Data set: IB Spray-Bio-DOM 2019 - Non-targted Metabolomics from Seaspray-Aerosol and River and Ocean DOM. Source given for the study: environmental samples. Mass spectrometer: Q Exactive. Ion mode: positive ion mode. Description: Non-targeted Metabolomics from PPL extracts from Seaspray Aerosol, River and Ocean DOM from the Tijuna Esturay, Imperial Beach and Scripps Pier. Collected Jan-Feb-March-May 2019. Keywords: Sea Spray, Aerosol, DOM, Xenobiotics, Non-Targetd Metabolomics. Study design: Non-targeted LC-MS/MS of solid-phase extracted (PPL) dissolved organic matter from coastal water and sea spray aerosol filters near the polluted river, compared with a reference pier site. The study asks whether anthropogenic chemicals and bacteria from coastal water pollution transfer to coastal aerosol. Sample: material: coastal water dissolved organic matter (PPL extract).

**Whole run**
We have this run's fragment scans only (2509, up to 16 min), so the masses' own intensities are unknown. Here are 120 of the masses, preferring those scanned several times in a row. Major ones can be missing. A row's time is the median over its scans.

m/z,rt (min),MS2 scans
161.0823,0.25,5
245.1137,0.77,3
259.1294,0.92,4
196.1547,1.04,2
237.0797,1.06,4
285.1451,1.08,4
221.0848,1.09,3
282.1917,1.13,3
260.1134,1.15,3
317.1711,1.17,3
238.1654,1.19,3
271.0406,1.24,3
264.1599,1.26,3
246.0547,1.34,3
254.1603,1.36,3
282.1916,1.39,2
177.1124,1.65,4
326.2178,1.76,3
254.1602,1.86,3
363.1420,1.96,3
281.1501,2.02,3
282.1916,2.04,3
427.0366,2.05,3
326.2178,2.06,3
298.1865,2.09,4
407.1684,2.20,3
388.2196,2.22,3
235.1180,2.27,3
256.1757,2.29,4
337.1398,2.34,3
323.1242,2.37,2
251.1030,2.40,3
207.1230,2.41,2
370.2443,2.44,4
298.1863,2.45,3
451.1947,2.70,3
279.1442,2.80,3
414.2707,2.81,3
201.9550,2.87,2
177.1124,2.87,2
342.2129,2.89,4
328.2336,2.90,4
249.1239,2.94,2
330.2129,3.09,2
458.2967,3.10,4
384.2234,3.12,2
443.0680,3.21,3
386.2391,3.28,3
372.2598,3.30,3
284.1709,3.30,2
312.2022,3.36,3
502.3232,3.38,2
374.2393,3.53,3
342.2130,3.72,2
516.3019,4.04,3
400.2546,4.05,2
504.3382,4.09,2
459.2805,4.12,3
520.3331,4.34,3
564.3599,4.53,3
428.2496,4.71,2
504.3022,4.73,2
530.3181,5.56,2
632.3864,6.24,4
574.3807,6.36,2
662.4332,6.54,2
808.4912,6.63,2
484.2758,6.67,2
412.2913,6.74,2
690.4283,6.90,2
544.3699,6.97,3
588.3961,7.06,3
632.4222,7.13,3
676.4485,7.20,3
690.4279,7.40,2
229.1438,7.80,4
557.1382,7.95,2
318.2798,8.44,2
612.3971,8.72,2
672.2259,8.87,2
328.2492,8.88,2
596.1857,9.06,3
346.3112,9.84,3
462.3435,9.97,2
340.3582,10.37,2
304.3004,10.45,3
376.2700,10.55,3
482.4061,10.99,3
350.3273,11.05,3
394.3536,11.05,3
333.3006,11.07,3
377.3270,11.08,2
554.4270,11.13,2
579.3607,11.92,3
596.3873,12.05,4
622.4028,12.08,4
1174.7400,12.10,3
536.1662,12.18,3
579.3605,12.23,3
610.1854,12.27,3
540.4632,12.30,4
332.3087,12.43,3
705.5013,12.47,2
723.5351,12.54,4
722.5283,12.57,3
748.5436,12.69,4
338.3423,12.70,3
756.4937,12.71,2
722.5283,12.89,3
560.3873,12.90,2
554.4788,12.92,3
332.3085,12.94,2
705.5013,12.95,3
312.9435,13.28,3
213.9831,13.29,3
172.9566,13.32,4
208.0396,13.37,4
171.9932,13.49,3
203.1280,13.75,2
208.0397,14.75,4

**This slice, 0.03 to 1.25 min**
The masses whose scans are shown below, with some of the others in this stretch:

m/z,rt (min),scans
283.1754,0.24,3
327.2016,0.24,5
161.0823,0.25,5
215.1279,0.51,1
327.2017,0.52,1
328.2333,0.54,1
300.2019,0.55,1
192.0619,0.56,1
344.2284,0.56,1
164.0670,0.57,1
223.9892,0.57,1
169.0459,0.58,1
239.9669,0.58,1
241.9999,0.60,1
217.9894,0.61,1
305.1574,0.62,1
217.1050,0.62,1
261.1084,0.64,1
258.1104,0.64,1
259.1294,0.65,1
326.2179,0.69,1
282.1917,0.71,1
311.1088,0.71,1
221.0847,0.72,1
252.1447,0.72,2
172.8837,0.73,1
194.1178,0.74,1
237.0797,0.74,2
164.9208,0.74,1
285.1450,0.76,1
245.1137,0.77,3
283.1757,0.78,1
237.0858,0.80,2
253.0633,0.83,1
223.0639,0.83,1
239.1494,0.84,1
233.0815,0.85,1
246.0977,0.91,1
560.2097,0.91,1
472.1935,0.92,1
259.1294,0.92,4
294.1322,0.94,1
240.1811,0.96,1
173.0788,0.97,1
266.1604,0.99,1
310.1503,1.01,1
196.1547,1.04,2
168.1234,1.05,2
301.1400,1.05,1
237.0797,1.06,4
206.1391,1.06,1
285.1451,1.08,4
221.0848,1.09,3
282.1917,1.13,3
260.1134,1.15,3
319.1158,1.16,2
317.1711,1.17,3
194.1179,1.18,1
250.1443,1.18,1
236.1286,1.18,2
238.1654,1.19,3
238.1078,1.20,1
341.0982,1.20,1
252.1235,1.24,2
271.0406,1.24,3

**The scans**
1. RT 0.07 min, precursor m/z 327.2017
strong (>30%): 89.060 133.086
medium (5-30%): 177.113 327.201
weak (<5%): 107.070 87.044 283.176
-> heptaethylene glycol, OCCOCCOCCOCCOCCOCCOCCO; C14H30O8, [M+H]+. No standard was run.
Possible structures for C14H30O8 [M+H]+ (probability): heptaethylene glycol, OCCOCCOCCOCCOCCOCCOCCO (98%) | other (2%)

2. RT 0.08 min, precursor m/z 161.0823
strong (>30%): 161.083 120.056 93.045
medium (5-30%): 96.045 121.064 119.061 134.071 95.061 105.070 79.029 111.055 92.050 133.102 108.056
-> The ion is C8H9N4+.

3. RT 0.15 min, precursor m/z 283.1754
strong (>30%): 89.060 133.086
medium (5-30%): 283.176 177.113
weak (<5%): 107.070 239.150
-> Putatively Hexaethylene glycol (C12H26O7, [M+H]+): O(CCO)CCOCCOCCOCCOCCO

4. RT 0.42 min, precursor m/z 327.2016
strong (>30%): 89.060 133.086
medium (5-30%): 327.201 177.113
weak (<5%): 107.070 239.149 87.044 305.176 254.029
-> heptaethylene glycol, OCCOCCOCCOCCOCCOCCOCCO; C14H30O8, [M+H]+. No standard was run.
Possible structures for C14H30O8 [M+H]+ (probability): heptaethylene glycol, OCCOCCOCCOCCOCCOCCOCCO (97%) | other (3%)

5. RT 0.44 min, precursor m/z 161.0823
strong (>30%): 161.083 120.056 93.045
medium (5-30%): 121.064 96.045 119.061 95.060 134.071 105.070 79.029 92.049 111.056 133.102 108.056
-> The ion is C8H9N4+.

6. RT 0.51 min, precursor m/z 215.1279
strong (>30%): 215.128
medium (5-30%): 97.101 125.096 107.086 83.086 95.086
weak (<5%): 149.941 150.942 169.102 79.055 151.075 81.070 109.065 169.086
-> The ion is C11H19O4+.

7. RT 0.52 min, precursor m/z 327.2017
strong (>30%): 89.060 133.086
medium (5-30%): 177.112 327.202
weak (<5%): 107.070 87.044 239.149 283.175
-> The ion is C14H31O8+.

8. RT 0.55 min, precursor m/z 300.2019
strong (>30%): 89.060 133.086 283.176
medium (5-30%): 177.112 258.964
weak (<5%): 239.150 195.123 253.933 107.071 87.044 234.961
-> Hexaethylene glycol, OCCOCCOCCOCCOCCOCCO or a close isomer (C12H26O7, [M+NH4]+).
Possible structures for C12H26O7 [M+NH4]+ (probability): Hexaethylene glycol, OCCOCCOCCOCCOCCOCCO (47%) | other (53%)

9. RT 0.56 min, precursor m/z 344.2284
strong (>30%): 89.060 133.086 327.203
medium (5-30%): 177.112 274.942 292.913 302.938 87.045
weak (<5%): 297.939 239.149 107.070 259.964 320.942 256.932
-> heptaethylene glycol, OCCOCCOCCOCCOCCOCCOCCO or a close isomer (C14H30O8, [M+NH4]+). Likely class: Organooxygen compounds.
Possible structures for C14H30O8 [M+NH4]+ (probability): heptaethylene glycol, OCCOCCOCCOCCOCCOCCOCCO (47%) | other (53%)

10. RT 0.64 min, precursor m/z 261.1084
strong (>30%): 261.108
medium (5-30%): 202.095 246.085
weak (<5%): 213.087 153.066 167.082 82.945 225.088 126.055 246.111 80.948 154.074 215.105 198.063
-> C10H17N2O6+; most likely C10H16N2O6 as [M+H]+. No structure assigned.
Possible structures for C10H16N2O6 [M+H]+ (probability): COC1=C(N)CC(O)(CO)C(O)C1=NCC(=O)O (in silico) (12%) | COC1=C(N)C(O)C(O)(CO)CC1=NCC(=O)O (in silico) (7%) | other (81%)

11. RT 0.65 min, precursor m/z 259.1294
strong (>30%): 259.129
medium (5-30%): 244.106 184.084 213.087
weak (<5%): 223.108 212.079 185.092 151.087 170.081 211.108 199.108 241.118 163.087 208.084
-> C11H19N2O5+; most likely C11H18N2O5 as [M+H]+. No structure assigned.
Possible structures for C11H18N2O5 [M+H]+ (probability): aplysiapalythine C, CN=C1CC(O)(CO)CC(NCC(=O)O)=C1OC (29%) | COC1=C(NC=C(O)CO)CC(O)(CO)CC1=N (in silico) (6%) | other (65%)

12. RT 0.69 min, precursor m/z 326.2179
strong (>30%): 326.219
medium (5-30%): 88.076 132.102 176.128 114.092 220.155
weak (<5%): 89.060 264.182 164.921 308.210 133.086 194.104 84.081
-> The ion is C14H32NO7+.

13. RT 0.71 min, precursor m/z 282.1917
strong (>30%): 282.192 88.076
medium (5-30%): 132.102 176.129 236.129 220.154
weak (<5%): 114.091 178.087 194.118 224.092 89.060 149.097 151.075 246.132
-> C12H28NO6+; most likely C12H27NO6 as [M+H]+. No structure assigned.

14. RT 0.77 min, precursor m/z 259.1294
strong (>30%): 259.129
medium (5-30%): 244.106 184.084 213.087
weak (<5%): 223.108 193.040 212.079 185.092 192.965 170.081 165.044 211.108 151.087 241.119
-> C11H19N2O5+; most likely C11H18N2O5 as [M+H]+. No structure assigned.
Possible structures for C11H18N2O5 [M+H]+ (probability): aplysiapalythine C, CN=C1CC(O)(CO)CC(NCC(=O)O)=C1OC (29%) | COC1=C(NC=C(O)CO)CC(O)(CO)CC1=N (in silico) (6%) | other (65%)

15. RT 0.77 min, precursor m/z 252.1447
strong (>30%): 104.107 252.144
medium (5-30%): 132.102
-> Tentative composition C10H22NO6+.

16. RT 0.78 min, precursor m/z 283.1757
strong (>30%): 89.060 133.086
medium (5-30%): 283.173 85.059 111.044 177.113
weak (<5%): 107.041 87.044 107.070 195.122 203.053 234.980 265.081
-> Hexaethylene glycol, C12H26O7, [M+H]+, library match (level 2). SMILES C(COCCO)OCCOCCOCCOCCO

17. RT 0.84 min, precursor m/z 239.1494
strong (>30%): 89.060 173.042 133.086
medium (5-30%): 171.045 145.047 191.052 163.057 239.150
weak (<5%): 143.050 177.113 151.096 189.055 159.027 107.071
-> C10H23O6+; most likely C10H22O6 as [M+H]+. No structure assigned.
Possible structures for C10H22O6 [M+H]+ (probability): pentaethylene glycol, OCCOCCOCCOCCOCCO (40%) | other (60%)

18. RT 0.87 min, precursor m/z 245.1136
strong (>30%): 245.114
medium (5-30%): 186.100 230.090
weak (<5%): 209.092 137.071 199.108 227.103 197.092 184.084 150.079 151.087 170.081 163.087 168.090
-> The ion is C10H17N2O5+. Likely class: Carboxylic acids and derivatives.

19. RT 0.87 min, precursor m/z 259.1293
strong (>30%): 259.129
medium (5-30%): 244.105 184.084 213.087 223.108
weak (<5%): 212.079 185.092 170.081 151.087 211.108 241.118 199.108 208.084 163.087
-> The ion is C11H19N2O5+.

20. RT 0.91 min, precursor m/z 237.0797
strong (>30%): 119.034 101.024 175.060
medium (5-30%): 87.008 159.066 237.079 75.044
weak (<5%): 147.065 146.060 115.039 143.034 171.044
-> Formula only (level 4): C9H16O5S, [M+H]+.

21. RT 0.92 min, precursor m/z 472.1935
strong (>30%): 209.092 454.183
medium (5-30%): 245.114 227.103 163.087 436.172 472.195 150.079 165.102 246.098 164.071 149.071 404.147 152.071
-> Tentative composition C20H30N3O10+.

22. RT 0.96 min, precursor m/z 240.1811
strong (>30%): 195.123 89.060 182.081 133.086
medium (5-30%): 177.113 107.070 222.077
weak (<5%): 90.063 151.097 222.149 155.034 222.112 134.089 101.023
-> [M+NH4]+ of C10H22O5; best candidate, uncertain: 3,6,9,12-Tetraoxatetradecan-1-ol, CCOCCOCCOCCOCCO.
Possible structures for C10H22O5 [M+NH4]+ (probability): 3,6,9,12-Tetraoxatetradecan-1-ol, CCOCCOCCOCCOCCO (70%) | other (30%)

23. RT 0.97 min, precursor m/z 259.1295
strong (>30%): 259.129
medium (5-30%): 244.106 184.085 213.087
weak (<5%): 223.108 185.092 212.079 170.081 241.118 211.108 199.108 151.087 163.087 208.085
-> The ion is C11H19N2O5+.

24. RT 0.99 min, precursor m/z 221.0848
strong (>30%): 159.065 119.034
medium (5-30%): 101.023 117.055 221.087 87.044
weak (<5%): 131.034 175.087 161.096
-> Tentative composition C9H17O4S+.
Possible structures for C9H17O4S [M]+ (probability): COC(=O)CC(=O)OCCC[S+](C)C (in silico) (10%) | C[S+](C)CCCOC(=O)CCC(=O)O (in silico) (3%) | other (87%)

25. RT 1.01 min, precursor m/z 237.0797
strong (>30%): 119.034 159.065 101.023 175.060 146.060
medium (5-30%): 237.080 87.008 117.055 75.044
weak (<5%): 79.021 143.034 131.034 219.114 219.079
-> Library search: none. Tentative formulas, best first: C9H17O5S+ 0.81. The first would be C9H16O5S as [M+H]+. Small ions: 159.065 C7H11O4+, 119.034 C4H7O4+, 117.055 C5H9O3+, 101.023 C4H5O3+, 87.008 C3H3O3+.

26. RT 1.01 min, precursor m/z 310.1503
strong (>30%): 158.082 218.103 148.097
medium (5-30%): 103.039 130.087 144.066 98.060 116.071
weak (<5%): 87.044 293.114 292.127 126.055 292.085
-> C12H24NO8+; most likely C12H23NO8 as [M+H]+. No structure assigned.
Possible structures for C12H23NO8 [M+H]+ (probability): COC1OC(CC2(CO)NCC(O)C2O)C(O)C(O)C1O (7%) | COC1OC(CN2CC(O)C(O)C2CO)C(O)C(O)C1O (5%) | other (88%)

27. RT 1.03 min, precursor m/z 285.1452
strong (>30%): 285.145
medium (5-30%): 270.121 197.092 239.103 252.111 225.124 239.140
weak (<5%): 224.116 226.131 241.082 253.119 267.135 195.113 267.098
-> [M+H]+ of C13H20N2O5, probably Palythene, CC=CNC1=C(OC)C(=NCC(=O)O)CC(O)(CO)C1.
Possible structures for C13H20N2O5 [M+H]+ (probability): Palythene, CC=CNC1=C(OC)C(=NCC(=O)O)CC(O)(CO)C1 (76%) | other (24%)

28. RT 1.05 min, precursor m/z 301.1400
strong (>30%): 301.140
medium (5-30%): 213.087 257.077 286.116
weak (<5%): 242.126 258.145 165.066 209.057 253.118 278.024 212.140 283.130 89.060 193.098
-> C13H21N2O6+; most likely C13H20N2O6 as [M+H]+. No structure assigned.

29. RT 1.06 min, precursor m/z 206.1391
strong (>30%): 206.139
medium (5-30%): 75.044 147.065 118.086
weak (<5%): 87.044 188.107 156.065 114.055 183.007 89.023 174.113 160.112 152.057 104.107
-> The ion is C9H20NO4+.

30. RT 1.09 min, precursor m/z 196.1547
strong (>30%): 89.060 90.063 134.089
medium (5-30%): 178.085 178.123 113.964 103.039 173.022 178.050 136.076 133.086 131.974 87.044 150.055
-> Tentative composition C8H22NO4+.

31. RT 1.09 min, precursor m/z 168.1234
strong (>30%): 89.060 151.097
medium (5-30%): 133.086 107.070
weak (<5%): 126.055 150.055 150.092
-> [M+NH4]+ of C6H14O4, probably Triethylene glycol, OCCOCCOCCO.
Possible structures for C6H14O4 [M+NH4]+ (probability): Triethylene glycol, OCCOCCOCCO (81%) | other (19%)

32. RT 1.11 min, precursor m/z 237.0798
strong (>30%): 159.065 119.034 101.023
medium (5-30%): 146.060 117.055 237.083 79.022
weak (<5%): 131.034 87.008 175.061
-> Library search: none. Tentative formulas, best first: C9H17O5S+ 0.78. The first would be C9H16O5S as [M+H]+. Small ions: 159.065 C7H11O4+, 119.034 C4H7O4+, 117.055 C5H9O3+, 101.023 C4H5O3+.

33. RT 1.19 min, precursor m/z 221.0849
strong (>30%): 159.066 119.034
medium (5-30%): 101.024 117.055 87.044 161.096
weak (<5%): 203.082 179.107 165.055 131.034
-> Tentative composition C9H17O4S+.
Possible structures for C9H17O4S [M]+ (probability): COC(=O)CC(=O)OCCC[S+](C)C (in silico) (10%) | C[S+](C)CCCOC(=O)CCC(=O)O (in silico) (3%) | other (87%)

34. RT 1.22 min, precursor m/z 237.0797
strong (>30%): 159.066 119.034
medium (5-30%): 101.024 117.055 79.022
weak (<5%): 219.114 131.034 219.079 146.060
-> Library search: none. Tentative formulas, best first: C9H17O5S+ 0.87. The first would be C9H16O5S as [M+H]+. Small ions: 159.066 C7H11O4+, 119.034 C4H7O4+, 117.055 C5H9O3+, 101.024 C4H5O3+.

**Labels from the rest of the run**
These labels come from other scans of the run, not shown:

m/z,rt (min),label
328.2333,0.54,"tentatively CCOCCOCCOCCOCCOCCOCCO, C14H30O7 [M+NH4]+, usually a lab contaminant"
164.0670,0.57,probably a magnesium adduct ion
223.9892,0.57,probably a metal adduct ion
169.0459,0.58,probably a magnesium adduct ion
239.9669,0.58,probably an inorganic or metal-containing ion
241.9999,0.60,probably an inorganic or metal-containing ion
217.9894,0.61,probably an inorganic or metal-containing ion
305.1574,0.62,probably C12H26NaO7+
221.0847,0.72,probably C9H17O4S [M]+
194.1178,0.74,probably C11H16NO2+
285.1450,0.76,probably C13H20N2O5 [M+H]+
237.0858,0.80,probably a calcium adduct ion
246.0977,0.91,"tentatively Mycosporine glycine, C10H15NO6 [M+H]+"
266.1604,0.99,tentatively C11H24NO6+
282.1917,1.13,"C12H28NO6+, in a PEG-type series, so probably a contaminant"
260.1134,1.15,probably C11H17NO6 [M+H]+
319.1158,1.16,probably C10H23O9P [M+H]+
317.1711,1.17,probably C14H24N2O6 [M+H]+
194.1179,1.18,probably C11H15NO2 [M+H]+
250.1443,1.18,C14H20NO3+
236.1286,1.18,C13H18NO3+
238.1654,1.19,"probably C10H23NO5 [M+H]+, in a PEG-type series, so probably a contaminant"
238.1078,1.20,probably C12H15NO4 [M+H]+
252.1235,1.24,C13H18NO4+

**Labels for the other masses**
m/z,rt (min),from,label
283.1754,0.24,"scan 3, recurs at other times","putatively Hexaethylene glycol, C12H26O7 [M+H]+, usually a lab contaminant (perhaps background, or a peak's tail)"
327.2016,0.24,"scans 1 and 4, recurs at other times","heptaethylene glycol, C14H30O8 [M+H]+, usually a lab contaminant (perhaps background, or a peak's tail)"
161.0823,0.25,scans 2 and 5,C8H9N4+
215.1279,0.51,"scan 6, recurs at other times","C11H19O4+ (perhaps background, or a peak's tail)"
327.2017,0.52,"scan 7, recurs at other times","C14H31O8+ (perhaps background, or a peak's tail)"
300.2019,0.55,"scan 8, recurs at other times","Hexaethylene glycol or an isomer, C12H26O7 [M+NH4]+, usually a lab contaminant (perhaps background, or a peak's tail)"
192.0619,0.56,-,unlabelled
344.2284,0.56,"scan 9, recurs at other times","heptaethylene glycol or an isomer, C14H30O8 [M+NH4]+, usually a lab contaminant (perhaps background, or a peak's tail)"
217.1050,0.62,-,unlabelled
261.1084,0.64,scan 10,probably C10H16N2O6 [M+H]+
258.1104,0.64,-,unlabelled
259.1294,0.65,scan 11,probably C11H18N2O5 [M+H]+
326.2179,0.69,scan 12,"C14H32NO7+, in a PEG-type series, so probably a contaminant"
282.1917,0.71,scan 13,"probably C12H27NO6 [M+H]+, in a PEG-type series, so probably a contaminant"
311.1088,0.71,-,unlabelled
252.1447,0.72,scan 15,tentatively C10H22NO6+
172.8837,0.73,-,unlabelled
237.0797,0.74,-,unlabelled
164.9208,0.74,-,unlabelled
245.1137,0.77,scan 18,C10H17N2O5+
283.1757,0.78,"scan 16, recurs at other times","putatively Hexaethylene glycol, C12H26O7 [M+H]+, usually a lab contaminant (perhaps background, or a peak's tail)"
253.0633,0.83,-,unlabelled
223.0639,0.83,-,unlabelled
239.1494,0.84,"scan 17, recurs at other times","probably C10H22O6 [M+H]+ (perhaps background, or a peak's tail)"
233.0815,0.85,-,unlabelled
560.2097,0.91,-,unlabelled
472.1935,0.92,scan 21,tentatively C20H30N3O10+
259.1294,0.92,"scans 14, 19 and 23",probably C11H18N2O5 [M+H]+
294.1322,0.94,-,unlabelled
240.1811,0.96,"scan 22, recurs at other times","tentatively 3,6,9,12-Tetraoxatetradecan-1-ol, C10H22O5 [M+NH4]+, usually a lab contaminant (perhaps background, or a peak's tail)"
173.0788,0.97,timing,"probably [M+Na]+ of the molecule that gives 168.1234 (likely Triethylene glycol), usually a lab contaminant"
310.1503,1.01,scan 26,probably C12H23NO8 [M+H]+
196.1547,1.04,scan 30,tentatively C8H22NO4+
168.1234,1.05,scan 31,"likely Triethylene glycol, C6H14O4 [M+NH4]+, usually a lab contaminant"
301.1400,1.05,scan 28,probably C13H20N2O6 [M+H]+
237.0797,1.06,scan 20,probably C9H16O5S [M+H]+
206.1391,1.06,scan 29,C9H20NO4+
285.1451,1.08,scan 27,"likely Palythene, C13H20N2O5 [M+H]+"
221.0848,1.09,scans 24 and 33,tentatively C9H17O4S+
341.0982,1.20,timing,probably [M+Na]+ of the molecule that gives 319.1158 (C10H23O9P)
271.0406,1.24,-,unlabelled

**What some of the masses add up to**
- At 1.05 min, 2 masses probably come from one molecule, likely Triethylene glycol (C6H14O4), usually a lab contaminant: 168.1234 [M+NH4]+ and 173.0788 [M+Na]+.
- At 1.16 min, 2 masses probably come from one molecule, C10H23O9P: 319.1158 [M+H]+ and 341.0982 [M+Na]+.